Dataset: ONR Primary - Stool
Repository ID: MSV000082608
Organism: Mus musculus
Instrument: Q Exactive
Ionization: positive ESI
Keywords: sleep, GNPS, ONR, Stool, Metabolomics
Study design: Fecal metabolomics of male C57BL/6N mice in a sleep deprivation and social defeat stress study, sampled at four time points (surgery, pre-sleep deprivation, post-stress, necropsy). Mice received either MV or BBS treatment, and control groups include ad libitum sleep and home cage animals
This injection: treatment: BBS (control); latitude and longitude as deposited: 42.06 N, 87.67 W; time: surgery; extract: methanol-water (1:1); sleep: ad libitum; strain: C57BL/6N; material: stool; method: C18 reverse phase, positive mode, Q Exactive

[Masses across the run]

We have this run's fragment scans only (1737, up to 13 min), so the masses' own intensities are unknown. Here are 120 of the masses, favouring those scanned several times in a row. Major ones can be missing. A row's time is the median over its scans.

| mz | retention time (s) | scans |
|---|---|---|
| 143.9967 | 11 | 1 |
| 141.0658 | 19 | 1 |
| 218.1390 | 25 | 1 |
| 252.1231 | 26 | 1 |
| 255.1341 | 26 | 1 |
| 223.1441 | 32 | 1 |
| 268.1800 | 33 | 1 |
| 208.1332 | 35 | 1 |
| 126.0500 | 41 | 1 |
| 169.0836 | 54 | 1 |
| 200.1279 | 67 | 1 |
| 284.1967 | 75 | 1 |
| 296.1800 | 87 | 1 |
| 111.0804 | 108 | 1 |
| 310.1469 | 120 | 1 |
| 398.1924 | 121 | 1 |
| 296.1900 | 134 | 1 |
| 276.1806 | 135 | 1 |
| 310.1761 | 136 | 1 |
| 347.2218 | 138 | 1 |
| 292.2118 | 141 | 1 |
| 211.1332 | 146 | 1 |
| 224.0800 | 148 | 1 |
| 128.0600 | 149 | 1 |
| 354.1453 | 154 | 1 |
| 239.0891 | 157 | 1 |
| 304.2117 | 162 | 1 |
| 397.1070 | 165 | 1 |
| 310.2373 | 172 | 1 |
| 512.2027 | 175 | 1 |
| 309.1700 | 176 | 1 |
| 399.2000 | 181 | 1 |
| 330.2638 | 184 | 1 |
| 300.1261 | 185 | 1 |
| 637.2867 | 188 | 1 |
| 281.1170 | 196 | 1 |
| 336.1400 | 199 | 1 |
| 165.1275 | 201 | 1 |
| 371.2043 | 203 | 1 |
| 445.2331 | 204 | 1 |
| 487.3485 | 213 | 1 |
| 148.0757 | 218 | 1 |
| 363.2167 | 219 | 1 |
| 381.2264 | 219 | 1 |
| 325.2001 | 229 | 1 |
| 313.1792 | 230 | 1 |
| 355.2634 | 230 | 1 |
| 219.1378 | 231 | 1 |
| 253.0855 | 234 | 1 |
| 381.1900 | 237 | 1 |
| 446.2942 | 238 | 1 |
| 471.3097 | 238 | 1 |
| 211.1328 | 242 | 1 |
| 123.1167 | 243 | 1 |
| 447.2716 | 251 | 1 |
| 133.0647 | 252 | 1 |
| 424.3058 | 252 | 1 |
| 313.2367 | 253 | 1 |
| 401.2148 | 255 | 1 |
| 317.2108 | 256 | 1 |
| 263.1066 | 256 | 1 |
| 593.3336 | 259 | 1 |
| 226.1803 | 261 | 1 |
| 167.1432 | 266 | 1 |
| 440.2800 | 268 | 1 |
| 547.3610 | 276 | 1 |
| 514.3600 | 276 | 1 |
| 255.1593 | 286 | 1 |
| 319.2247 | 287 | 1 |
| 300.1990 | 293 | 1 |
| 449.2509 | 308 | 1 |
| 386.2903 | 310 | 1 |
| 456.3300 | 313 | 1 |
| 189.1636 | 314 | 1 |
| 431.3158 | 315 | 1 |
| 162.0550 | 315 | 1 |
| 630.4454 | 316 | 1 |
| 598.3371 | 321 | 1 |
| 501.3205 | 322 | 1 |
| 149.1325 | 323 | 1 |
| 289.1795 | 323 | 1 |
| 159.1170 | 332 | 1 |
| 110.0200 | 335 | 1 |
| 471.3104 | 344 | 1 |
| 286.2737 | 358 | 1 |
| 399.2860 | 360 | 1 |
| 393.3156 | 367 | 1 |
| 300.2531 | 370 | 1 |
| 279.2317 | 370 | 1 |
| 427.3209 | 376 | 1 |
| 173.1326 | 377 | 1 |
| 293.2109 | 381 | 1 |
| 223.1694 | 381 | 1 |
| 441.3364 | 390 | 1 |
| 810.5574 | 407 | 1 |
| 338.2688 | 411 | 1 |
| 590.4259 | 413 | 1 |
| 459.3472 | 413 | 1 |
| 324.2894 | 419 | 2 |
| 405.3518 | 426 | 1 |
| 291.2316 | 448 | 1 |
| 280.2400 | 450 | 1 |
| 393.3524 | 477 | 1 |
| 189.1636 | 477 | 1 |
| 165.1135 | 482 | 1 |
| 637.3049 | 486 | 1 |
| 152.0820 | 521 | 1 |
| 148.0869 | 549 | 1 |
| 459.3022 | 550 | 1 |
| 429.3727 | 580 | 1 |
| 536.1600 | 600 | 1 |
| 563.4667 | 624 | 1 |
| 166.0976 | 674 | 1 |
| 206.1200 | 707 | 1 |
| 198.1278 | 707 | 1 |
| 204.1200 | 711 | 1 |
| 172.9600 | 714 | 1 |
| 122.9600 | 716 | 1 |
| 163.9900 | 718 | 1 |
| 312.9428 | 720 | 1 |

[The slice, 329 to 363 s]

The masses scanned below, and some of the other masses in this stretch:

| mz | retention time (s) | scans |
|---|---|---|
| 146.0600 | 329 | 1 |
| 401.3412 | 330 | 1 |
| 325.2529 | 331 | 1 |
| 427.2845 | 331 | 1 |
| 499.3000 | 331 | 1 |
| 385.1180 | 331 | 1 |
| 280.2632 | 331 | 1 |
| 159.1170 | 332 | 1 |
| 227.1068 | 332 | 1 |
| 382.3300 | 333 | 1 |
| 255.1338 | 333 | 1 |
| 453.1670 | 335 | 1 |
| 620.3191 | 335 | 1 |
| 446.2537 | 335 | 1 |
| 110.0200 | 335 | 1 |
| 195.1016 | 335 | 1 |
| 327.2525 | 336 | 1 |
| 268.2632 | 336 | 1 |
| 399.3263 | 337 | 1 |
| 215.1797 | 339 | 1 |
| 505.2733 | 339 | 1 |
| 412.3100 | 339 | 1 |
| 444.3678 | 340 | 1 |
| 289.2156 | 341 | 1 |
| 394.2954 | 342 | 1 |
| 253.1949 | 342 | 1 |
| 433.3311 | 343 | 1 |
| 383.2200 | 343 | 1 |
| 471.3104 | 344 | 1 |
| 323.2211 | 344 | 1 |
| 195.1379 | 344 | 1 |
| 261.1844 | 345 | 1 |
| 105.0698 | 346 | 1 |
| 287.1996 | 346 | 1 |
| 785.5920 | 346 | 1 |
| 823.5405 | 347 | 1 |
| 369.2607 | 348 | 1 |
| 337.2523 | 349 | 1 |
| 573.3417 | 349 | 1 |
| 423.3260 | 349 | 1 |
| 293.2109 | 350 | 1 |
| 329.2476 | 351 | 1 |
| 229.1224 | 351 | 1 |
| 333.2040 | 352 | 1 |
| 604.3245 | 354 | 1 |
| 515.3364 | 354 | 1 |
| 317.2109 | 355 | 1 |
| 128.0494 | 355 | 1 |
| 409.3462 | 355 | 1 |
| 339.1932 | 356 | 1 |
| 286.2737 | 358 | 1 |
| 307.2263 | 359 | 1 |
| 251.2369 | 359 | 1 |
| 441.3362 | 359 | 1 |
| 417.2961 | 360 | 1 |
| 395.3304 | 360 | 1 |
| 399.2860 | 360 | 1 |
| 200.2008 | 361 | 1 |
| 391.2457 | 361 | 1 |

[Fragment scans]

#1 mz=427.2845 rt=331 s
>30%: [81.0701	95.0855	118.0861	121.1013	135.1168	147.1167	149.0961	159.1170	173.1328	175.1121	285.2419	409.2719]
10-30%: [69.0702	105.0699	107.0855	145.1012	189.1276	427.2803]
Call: The ion is C27H39O4+. (p = 0.96).
Peak assignments: 427.2803 C27H39O4+ precursor; 285.2419 C17H33O3+ (C10H6O lost); 189.1276 C13H17O+; 175.1121 C12H15O+; 173.1328 C13H17+; 159.1170 C12H15+; 149.0961 C10H13O+; 147.1167 C11H15+; 145.1012 C11H13+; 135.1168 C10H15+; 121.1013 C9H13+; 107.0855 C8H11+; 105.0699 C8H9+; 95.0855 C7H11+; 81.0701 C6H9+; 69.0702 C5H9+

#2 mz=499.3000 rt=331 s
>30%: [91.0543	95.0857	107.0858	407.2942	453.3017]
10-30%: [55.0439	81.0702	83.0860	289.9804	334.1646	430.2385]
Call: Low-mass fragments fit 107.0858 C8H11+, 95.0857 C7H11+, 91.0543 C7H7+, 83.0860 C6H11+, 81.0702 C6H9+. Commonly read as 91.0543 (benzyl or tropylium), though other structures fit.

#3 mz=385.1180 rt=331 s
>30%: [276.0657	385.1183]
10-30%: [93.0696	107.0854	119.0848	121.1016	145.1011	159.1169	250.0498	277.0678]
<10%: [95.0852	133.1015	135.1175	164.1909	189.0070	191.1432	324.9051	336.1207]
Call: Ion C23H17N2O4+, likely [M+H]+ of C23H16N2O4; structure open. This scan alone may not settle the call. (p = 0.83).
Peak assignments: 385.1183 C23H17N2O4+ precursor; 276.0657 C17H10NO3+ (C6H7NO lost); 250.0498 C15H8NO3+ (C8H9NO lost); 93.0696 C7H9+
Chance of each structure for C23H16N2O4 [M+H]+: O=C1C2=CN(c3ccc(O)cc3)C(=O)c3ccccc3NC2Oc2ccccc21, p=9%; O=C1c2ccccc2NC(c2coc3ccccc3c2=O)N1c1ccccc1O (in silico), p=3%; none of these, p=88%

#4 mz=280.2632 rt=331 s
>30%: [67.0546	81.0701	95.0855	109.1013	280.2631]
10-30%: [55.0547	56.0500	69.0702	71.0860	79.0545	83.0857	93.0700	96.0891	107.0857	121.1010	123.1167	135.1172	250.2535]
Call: The ion is C18H34NO+. (p = 0.99).
Peak assignments: 280.2631 C18H34NO+ precursor; 250.2535 C17H32N+ (CH2O lost); 135.1172 C10H15+ (C8H19NO lost); 123.1167 C9H15+ (C9H19NO lost); 121.1010 C9H13+ (C9H21NO lost); 109.1013 C8H13+ (C10H21NO lost); 107.0857 C8H11+ (C10H23NO lost); 95.0855 C7H11+ (C11H23NO lost); 93.0700 C7H9+ (C11H25NO lost); 83.0857 C6H11+ (C12H23NO lost); 81.0701 C6H9+ (C12H25NO lost); 79.0545 C6H7+; 71.0860 C5H11+; 69.0702 C5H9+; 67.0546 C5H7+; 56.0500 C3H6N+; 55.0547 C4H7+

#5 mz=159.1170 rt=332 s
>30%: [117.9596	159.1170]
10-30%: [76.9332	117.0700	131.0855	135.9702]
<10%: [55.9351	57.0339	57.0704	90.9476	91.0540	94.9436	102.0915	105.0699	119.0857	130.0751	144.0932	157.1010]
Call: The ion is C12H15+. This scan alone may not settle the call.

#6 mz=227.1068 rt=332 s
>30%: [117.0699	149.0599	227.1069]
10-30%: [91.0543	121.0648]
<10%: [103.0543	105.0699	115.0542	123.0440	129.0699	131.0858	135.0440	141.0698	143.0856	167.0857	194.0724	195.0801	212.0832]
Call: Tentatively Pinosylvin methyl ether, COc1cc(O)cc(C=Cc2ccccc2)c1 (C15H14O2, [M+H]+). (p = 0.65).
Peak assignments: 227.1069 C15H15O2+ precursor; 212.0832 C14H12O2+•; 195.0801 C14H11O+ (CH4O lost); 194.0724 C14H10O+•; 167.0857 C13H11+ (C2H4O2 lost); 149.0599 C9H9O2+ (C6H6 lost); 143.0856 C11H11+ (C4H4O2 lost); 141.0698 C11H9+ (C4H6O2 lost); 135.0440 C8H7O2+ (C7H8 lost); 131.0858 C10H11+ (C5H4O2 lost); 129.0699 C10H9+ (C5H6O2 lost); 123.0440 C7H7O2+ (C8H8 lost); 121.0648 C8H9O+ (C7H6O lost); 117.0699 C9H9+ (C6H6O2 lost); 115.0542 C9H7+ (C6H8O2 lost); 105.0699 C8H9+ (C7H6O2 lost); 103.0543 C8H7+ (C7H8O2 lost); 91.0543 C7H7+ (C8H8O2 lost)
Chance of each structure for C15H14O2 [M+H]+: Pinosylvin methyl ether, COc1cc(O)cc(C=Cc2ccccc2)c1, p=65%; C=C1C(OC)=CC(=O)C1C=Cc1ccccc1, p=4%; 5-methoxy-2-[(E)-2-phenylethenyl]phenol, COc1ccc(C=Cc2ccccc2)c(O)c1, p=3%; none of these, p=28%

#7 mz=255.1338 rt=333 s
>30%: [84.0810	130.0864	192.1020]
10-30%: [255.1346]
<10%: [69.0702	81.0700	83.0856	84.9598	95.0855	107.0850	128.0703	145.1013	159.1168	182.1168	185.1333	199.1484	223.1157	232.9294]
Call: The ion is C12H19N2O4+. (p = 1.00).
Peak assignments: 255.1346 C12H19N2O4+ precursor; 192.1020 C11H14NO2+ (CH5NO2 lost); 182.1168 C10H16NO2+ (C2H3NO2 lost); 145.1013 C11H13+ (CH6N2O4 lost); 130.0864 C6H12NO2+ (C6H7NO2 lost); 128.0703 C6H10NO2+ (C6H9NO2 lost); 107.0850 C8H11+ (C4H8N2O4 lost); 95.0855 C7H11+ (C5H8N2O4 lost); 84.0810 C5H10N+ (C7H9NO4 lost); 83.0856 C6H11+ (C6H8N2O4 lost); 81.0700 C6H9+ (C6H10N2O4 lost); 69.0702 C5H9+ (C7H10N2O4 lost)
Chance of each structure for C12H18N2O4 [M+H]+: Furosine, NC(CCCCNCC(=O)c1ccco1)C(=O)O, p=34%; Pyridosine, Cc1cc(=O)c(O)cn1CCCCC(N)C(=O)O, p=13%; none of these, p=53%

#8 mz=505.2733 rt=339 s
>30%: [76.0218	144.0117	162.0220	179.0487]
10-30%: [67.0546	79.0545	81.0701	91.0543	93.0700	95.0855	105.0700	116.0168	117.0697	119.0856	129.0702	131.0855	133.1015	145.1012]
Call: Ion formula probably C27H41N2O5S+. (p = 0.64).
Peak assignments: 162.0220 C5H8NO3S+; 145.1012 C11H13+; 144.0117 C5H6NO2S+; 133.1015 C10H13+; 131.0855 C10H11+; 129.0702 C10H9+; 119.0856 C9H11+; 117.0697 C9H9+; 116.0168 C4H6NOS+; 105.0700 C8H9+; 95.0855 C7H11+; 93.0700 C7H9+; 91.0543 C7H7+; 81.0701 C6H9+; 79.0545 C6H7+; 76.0218 C2H6NS+; 67.0546 C5H7+

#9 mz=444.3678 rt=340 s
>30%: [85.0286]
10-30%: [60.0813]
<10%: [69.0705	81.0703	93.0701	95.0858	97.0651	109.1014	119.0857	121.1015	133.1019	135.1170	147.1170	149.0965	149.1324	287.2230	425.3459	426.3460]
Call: CAR 18:0;O, C25H49NO5, [M+H]+; acylcarnitine by its class-specific fragments.
Peak assignments: 287.2230 C16H31O4+ (C9H19NO lost); 149.1324 C11H17+; 149.0965 C10H13O+; 109.1014 C8H13+; 95.0858 C7H11+; 85.0286 C4H5O2+; 81.0703 C6H9+; 60.0813 C3H10N+

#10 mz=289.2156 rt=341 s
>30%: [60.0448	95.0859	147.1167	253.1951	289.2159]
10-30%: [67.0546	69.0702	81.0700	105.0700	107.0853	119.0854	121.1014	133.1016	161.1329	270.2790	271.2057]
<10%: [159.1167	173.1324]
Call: The ion is C19H29O2+. (p = 1.00). Class: Steroids and steroid derivatives.
Peak assignments: 289.2159 C19H29O2+ precursor; 271.2057 C19H27O+ (H2O lost); 253.1951 C19H25+ (2 H2O lost); 173.1324 C13H17+ (C6H12O2 lost); 161.1329 C12H17+ (C7H12O2 lost); 159.1167 C12H15+ (C7H14O2 lost); 147.1167 C11H15+ (C8H14O2 lost); 133.1016 C10H13+ (C9H16O2 lost); 121.1014 C9H13+ (C10H16O2 lost); 119.0854 C9H11+ (C10H18O2 lost); 107.0853 C8H11+ (C11H18O2 lost); 105.0700 C8H9+ (C11H20O2 lost); 95.0859 C7H11+ (C12H18O2 lost); 81.0700 C6H9+; 69.0702 C5H9+; 67.0546 C5H7+

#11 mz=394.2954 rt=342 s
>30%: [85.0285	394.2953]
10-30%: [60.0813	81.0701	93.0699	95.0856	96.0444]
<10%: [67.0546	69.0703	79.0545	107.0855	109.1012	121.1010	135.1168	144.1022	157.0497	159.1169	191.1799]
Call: The ion is C23H40NO4+. (p = 1.00).
Peak assignments: 394.2953 C23H40NO4+ precursor; 191.1799 C14H23+; 159.1169 C12H15+; 157.0497 C7H9O4+; 135.1168 C10H15+; 121.1010 C9H13+; 109.1012 C8H13+; 107.0855 C8H11+; 96.0444 C5H6NO+; 95.0856 C7H11+; 93.0699 C7H9+; 85.0285 C4H5O2+; 81.0701 C6H9+; 79.0545 C6H7+; 69.0703 C5H9+; 67.0546 C5H7+; 60.0813 C3H10N+

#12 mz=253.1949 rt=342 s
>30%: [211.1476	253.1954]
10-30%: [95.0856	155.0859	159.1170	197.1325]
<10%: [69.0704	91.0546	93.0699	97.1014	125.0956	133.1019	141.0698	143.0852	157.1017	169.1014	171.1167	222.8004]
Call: The ion is C19H25+. (p = 1.00).
Peak assignments: 253.1954 C19H25+ precursor; 211.1476 C16H19+ (C3H6 lost); 197.1325 C15H17+ (C4H8 lost); 171.1167 C13H15+ (C6H10 lost); 169.1014 C13H13+ (C6H12 lost); 159.1170 C12H15+ (C7H10 lost); 157.1017 C12H13+ (C7H12 lost); 155.0859 C12H11+ (C7H14 lost); 143.0852 C11H11+ (C8H14 lost); 141.0698 C11H9+ (C8H16 lost); 133.1019 C10H13+ (C9H12 lost); 97.1014 C7H13+ (C12H12 lost); 95.0856 C7H11+ (C12H14 lost); 93.0699 C7H9+ (C12H16 lost); 91.0546 C7H7+ (C12H18 lost); 69.0704 C5H9+ (C14H16 lost)

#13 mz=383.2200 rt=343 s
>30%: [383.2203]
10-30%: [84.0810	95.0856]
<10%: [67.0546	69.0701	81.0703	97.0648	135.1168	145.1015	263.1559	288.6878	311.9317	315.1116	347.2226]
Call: Low-mass fragments fit 145.1015 C11H13+, 135.1168 C10H15+, 97.0648 C6H9O+, 95.0856 C7H11+, 84.0810 C5H10N+, 81.0703 C6H9+, 69.0701 C5H9+, 67.0546 C5H7+. Commonly read as 84.0810 (lysine or pipecolate immonium), though other structures fit.

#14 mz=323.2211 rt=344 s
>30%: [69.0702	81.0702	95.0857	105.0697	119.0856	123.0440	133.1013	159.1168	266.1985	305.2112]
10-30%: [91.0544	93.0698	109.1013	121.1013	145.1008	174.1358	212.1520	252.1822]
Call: The ion is C19H31O4+. (p = 0.99).
Peak assignments: 305.2112 C19H29O3+ (H2O lost); 159.1168 C12H15+ (C7H16O4 lost); 145.1008 C11H13+ (C8H18O4 lost); 133.1013 C10H13+ (C9H18O4 lost); 123.0440 C7H7O2+; 121.1013 C9H13+; 119.0856 C9H11+; 109.1013 C8H13+; 105.0697 C8H9+; 95.0857 C7H11+; 93.0698 C7H9+; 91.0544 C7H7+; 81.0702 C6H9+; 69.0702 C5H9+

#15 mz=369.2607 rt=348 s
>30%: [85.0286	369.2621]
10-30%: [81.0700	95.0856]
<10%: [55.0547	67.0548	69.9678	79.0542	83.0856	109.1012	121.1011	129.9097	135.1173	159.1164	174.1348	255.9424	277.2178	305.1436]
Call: Low-mass fragments fit 174.1348 C6H16N5O+, 159.1164 C12H15+, 135.1173 C10H15+, 121.1011 C9H13+, 109.1012 C8H13+, 95.0856 C7H11+, 85.0286 C4H5O2+, 83.0856 C6H11+, 81.0700 C6H9+, 79.0542 C6H7+, 67.0548 C5H7+, 55.0547 C4H7+. Candidate ion formulas, none certain: C17H33N6O3+ 0.21; C19H38NaO5+ 0.08.

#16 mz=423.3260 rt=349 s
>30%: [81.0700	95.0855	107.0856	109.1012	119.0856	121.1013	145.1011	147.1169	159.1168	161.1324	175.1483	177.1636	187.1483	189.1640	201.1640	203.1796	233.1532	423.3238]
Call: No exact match. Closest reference: 3-Hydroxy-11-ursen-28,13-olide, CC1CCC23CCC4(C)C5(C)CCC6C(C)(C)C(O)CCC6(C)C5C=CC4(OC2=O)C3C1C ([M+H-H2O]+ 437.3414), shifted by -14.0157 (-CH2). Ion formula C29H43O2+. The link is tentative.
Peak assignments: 423.3238 C29H43O2+ precursor; 233.1532 C15H21O2+ (C14H22 lost); 203.1796 C15H23+; 201.1640 C15H21+; 189.1640 C14H21+; 187.1483 C14H19+; 177.1636 C13H21+; 175.1483 C13H19+; 161.1324 C12H17+; 159.1168 C12H15+; 147.1169 C11H15+; 145.1011 C11H13+; 121.1013 C9H13+; 119.0856 C9H11+; 109.1012 C8H13+; 107.0856 C8H11+; 95.0855 C7H11+; 81.0700 C6H9+

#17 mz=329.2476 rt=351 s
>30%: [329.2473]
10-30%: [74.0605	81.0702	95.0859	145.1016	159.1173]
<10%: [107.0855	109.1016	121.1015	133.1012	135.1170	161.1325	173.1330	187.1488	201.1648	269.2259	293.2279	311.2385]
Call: The ion is C22H33O2+. (p = 1.00).
Peak assignments: 329.2473 C22H33O2+ precursor; 269.2259 C20H29+ (C2H4O2 lost); 201.1648 C15H21+ (C7H12O2 lost); 187.1488 C14H19+ (C8H14O2 lost); 173.1330 C13H17+ (C9H16O2 lost); 161.1325 C12H17+ (C10H16O2 lost); 159.1173 C12H15+ (C10H18O2 lost); 145.1016 C11H13+ (C11H20O2 lost); 135.1170 C10H15+ (C12H18O2 lost); 133.1012 C10H13+ (C12H20O2 lost); 121.1015 C9H13+; 109.1016 C8H13+; 107.0855 C8H11+; 95.0859 C7H11+; 81.0702 C6H9+

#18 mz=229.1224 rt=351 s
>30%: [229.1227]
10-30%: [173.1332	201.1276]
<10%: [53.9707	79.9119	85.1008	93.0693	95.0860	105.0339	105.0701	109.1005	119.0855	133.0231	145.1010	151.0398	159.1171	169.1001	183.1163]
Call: The ion is C15H17O2+. (p = 0.99).
Peak assignments: 229.1227 C15H17O2+ precursor; 201.1276 C14H17O+ (CO lost); 183.1163 C14H15+ (CH2O2 lost); 173.1332 C13H17+ (C2O2 lost); 159.1171 C12H15+ (C3H2O2 lost); 145.1010 C11H13+ (C4H4O2 lost); 119.0855 C9H11+ (C6H6O2 lost); 109.1005 C8H13+ (C7H4O2 lost); 105.0701 C8H9+ (C7H8O2 lost); 105.0339 C7H5O+ (C8H12O lost); 95.0860 C7H11+ (C8H6O2 lost); 93.0693 C7H9+ (C8H8O2 lost)

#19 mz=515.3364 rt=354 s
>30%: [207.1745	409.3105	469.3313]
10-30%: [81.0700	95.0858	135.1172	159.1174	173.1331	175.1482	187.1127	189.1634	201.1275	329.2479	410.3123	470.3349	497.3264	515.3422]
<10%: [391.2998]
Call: Ion C31H47O6+, likely [M+H]+ of C31H46O6; structure open. (p = 0.82).
Peak assignments: 515.3422 C31H47O6+ precursor; 497.3264 C31H45O5+ (H2O lost); 469.3313 C30H45O4+ (CH2O2 lost); 409.3105 C28H41O2+ (C3H6O4 lost); 391.2998 C28H39O+ (C3H8O5 lost); 329.2479 C22H33O2+ (C9H14O4 lost); 207.1745 C14H23O+; 201.1275 C14H17O+; 189.1634 C14H21+; 187.1127 C13H15O+; 175.1482 C13H19+; 173.1331 C13H17+; 159.1174 C12H15+; 135.1172 C10H15+; 95.0858 C7H11+; 81.0700 C6H9+
Chance of each structure for C31H46O6 [M+H]+: COC(=O)C1(C)CCC2(C(=O)O)CCC3(C)C(=CC(=O)C4C5(C)CCC(O)C(C)(C)C5CCC43C)C2C1 (in silico), p=12%; COC(=O)C1(C)C(O)CCC2(C)C1CCC1(C)C2C(=O)C=C2C3CC(C)(C(=O)O)CCC3(C)CCC21C, p=6%; none of these, p=82%

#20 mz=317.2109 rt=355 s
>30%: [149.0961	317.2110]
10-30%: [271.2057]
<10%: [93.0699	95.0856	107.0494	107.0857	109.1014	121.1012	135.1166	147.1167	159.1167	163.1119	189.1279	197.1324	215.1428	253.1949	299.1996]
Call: The ion is C20H29O3+. (p = 1.00). Class: Prenol lipids.
Peak assignments: 317.2110 C20H29O3+ precursor; 299.1996 C20H27O2+ (H2O lost); 271.2057 C19H27O+ (CH2O2 lost); 253.1949 C19H25+ (CH2O2 + H2O lost); 215.1428 C15H19O+ (C5H10O2 lost); 197.1324 C15H17+ (C5H12O3 lost); 189.1279 C13H17O+ (C7H12O2 lost); 163.1119 C11H15O+ (C9H14O2 lost); 159.1167 C12H15+ (C8H14O3 lost); 149.0961 C10H13O+ (C10H16O2 lost); 147.1167 C11H15+ (C9H14O3 lost); 135.1166 C10H15+ (C10H14O3 lost); 121.1012 C9H13+ (C11H16O3 lost); 109.1014 C8H13+; 107.0857 C8H11+; 107.0494 C7H7O+; 95.0856 C7H11+; 93.0699 C7H9+

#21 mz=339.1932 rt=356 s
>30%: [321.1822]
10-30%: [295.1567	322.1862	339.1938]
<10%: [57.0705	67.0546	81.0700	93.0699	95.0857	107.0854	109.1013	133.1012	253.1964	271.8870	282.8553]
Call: Ion C20H28NaO3+, likely [M+Na]+ of C20H28O3; structure open. (p = 0.89).
Peak assignments: 339.1938 C20H28NaO3+ precursor; 321.1822 C20H26NaO2+ (H2O lost)
Chance of each structure for C20H28O3 [M+Na]+: CC(C)(O)c1ccc2c(c1)CCC1C(C)(C(=O)O)CCCC21C, p=45%; CC(C)c1ccc2c(c1)C(O)CC1C(C)(C(=O)O)CCCC21C, p=10%; none of these, p=45%

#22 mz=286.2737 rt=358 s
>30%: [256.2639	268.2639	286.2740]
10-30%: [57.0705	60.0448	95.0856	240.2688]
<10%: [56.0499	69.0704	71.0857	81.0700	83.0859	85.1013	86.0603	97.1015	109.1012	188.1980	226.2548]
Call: The ion is C17H36NO2+. (p = 1.00). Class: Organooxygen compounds.
Peak assignments: 286.2740 C17H36NO2+ precursor; 268.2639 C17H34NO+ (H2O lost); 256.2639 C16H34NO+ (CH2O lost); 240.2688 C16H34N+ (CH2O2 lost); 109.1012 C8H13+; 97.1015 C7H13+ (C10H23NO2 lost); 95.0856 C7H11+; 86.0603 C4H8NO+; 85.1013 C6H13+; 83.0859 C6H11+; 81.0700 C6H9+; 71.0857 C5H11+; 69.0704 C5H9+; 60.0448 C2H6NO+; 57.0705 C4H9+; 56.0499 C3H6N+

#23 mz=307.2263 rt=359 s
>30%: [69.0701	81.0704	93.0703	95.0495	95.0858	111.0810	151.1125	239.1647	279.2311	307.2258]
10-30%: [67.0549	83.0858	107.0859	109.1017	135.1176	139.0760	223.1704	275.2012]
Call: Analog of FA 18:3;O; mass difference +12.0000, +C. Ion C19H31O3+, neutral C19H30O3. The scaffold is a hypothesis.
Peak assignments: 307.2258 C19H31O3+ precursor; 151.1125 C10H15O+ (C9H16O2 lost); 135.1176 C10H15+ (C9H16O3 lost); 111.0810 C7H11O+ (C12H20O2 lost); 109.1017 C8H13+ (C11H18O3 lost); 107.0859 C8H11+; 95.0858 C7H11+; 95.0495 C6H7O+; 93.0703 C7H9+; 83.0858 C6H11+; 81.0704 C6H9+; 69.0701 C5H9+; 67.0549 C5H7+

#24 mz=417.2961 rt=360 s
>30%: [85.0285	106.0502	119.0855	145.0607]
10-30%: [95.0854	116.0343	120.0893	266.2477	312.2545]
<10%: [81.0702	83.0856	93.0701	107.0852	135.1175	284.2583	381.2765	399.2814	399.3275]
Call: Ion C21H41N2O6+, likely [M+H]+ of C21H40N2O6; structure open. (p = 0.96). Class: Carboxylic acids and derivatives.
Peak assignments: 381.2765 C21H37N2O4+ (2 H2O lost); 312.2545 C18H34NO3+ (C3H7NO3 lost); 284.2583 C17H34NO2+ (C4H7NO4 lost); 266.2477 C17H32NO+ (C4H9NO5 lost); 145.0607 C5H9N2O3+; 135.1175 C10H15+; 119.0855 C9H11+; 116.0343 C4H6NO3+; 107.0852 C8H11+; 106.0502 C3H8NO3+; 95.0854 C7H11+; 93.0701 C7H9+; 85.0285 C4H5O2+; 83.0856 C6H11+; 81.0702 C6H9+
Chance of each structure for C21H40N2O6 [M+H]+: CCCCCCCCCCCCCC(O)CC(=O)NCC(=O)NC(CO)C(=O)O (in silico), p=8%; CC(C)CCCCCCCCCCC(O)CC(=O)NCC(=O)NC(CO)C(=O)O (in silico), p=5%; none of these, p=87%

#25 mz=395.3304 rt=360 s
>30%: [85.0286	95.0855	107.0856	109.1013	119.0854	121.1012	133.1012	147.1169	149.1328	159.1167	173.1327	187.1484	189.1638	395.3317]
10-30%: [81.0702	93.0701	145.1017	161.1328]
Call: The ion is C28H43O+. (p = 0.97).
Peak assignments: 395.3317 C28H43O+ precursor; 189.1638 C14H21+; 187.1484 C14H19+; 173.1327 C13H17+; 161.1328 C12H17+; 159.1167 C12H15+; 149.1328 C11H17+; 147.1169 C11H15+; 145.1017 C11H13+; 133.1012 C10H13+; 121.1012 C9H13+; 119.0854 C9H11+; 109.1013 C8H13+; 107.0856 C8H11+; 95.0855 C7H11+; 93.0701 C7H9+; 81.0702 C6H9+

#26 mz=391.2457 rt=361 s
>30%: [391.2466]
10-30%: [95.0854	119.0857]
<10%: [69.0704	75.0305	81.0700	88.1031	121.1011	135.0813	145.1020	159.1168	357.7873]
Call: Ion formula probably C21H36NaO5+. (p = 0.69).
Peak assignments: 391.2466 C21H36NaO5+ precursor; 159.1168 C12H15+; 145.1020 C11H13+; 135.0813 C9H11O+; 121.1011 C9H13+; 119.0857 C9H11+; 95.0854 C7H11+; 81.0700 C6H9+; 69.0704 C5H9+

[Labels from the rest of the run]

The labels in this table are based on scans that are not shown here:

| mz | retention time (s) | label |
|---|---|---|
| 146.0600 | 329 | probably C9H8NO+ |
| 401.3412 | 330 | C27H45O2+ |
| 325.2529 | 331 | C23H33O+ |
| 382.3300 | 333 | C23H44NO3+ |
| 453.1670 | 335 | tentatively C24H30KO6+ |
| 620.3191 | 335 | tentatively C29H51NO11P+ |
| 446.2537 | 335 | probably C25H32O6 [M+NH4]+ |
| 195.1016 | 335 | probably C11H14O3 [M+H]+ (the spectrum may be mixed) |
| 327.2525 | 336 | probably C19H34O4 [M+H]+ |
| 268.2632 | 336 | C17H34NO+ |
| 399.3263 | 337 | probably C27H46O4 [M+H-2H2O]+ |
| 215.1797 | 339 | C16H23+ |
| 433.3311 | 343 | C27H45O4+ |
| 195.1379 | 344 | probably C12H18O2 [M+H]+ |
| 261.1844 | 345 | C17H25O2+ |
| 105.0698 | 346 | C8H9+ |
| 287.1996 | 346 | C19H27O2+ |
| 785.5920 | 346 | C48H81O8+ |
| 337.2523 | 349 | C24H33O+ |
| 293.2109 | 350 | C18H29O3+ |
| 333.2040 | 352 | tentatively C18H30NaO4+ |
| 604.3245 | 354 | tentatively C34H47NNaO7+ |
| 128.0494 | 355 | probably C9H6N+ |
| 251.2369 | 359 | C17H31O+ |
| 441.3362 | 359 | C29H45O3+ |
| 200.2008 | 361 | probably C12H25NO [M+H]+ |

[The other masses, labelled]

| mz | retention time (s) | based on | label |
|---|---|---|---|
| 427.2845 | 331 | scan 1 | C27H39O4+ |
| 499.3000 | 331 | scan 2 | not assigned |
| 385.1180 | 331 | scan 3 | probably C23H16N2O4 [M+H]+ |
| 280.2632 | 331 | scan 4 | C18H34NO+ |
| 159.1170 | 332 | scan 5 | probably C12H15+ |
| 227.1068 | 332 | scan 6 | tentatively Pinosylvin methyl ether, C15H14O2 [M+H]+ |
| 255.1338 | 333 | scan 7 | C12H19N2O4+ |
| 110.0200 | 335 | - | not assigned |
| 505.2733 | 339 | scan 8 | tentatively C27H41N2O5S+ |
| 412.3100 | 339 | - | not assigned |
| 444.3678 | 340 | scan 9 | CAR 18:0;O, C25H49NO5 [M+H]+ |
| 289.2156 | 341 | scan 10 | C19H29O2+ |
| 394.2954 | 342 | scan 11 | C23H40NO4+ |
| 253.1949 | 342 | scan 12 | C19H25+ |
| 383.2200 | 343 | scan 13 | not assigned |
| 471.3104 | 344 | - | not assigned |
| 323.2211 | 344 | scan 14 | C19H31O4+ |
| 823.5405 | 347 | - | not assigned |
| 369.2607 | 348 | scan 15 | not assigned |
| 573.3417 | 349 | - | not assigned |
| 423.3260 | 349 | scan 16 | C29H43O2+ |
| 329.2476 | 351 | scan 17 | C22H33O2+ |
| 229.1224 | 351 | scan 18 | C15H17O2+ |
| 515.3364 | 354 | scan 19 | probably C31H46O6 [M+H]+ |
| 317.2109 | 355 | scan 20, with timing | probably [M+H]+ of the molecule that gives 339.1932 (C20H28O3) |
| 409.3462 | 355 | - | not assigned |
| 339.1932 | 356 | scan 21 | probably C20H28O3 [M+Na]+ |
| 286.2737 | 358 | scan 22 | C17H36NO2+ |
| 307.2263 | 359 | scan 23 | C19H31O3+ |
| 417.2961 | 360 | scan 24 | probably C21H40N2O6 [M+H]+ |
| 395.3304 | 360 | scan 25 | C28H43O+ |
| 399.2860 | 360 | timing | probably [M+H-H2O]+ of the molecule that gives 417.2961 (C21H40N2O6) |
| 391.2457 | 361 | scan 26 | tentatively C21H36NaO5+ |

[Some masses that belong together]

- At 356 s, 2 masses probably come from one molecule, C20H28O3: 339.1932 [M+Na]+ and 317.2109 [M+H]+.
- At 360 s, 2 masses probably come from one molecule, C21H40N2O6: 417.2961 [M+H]+ and 399.2860 [M+H-H2O]+.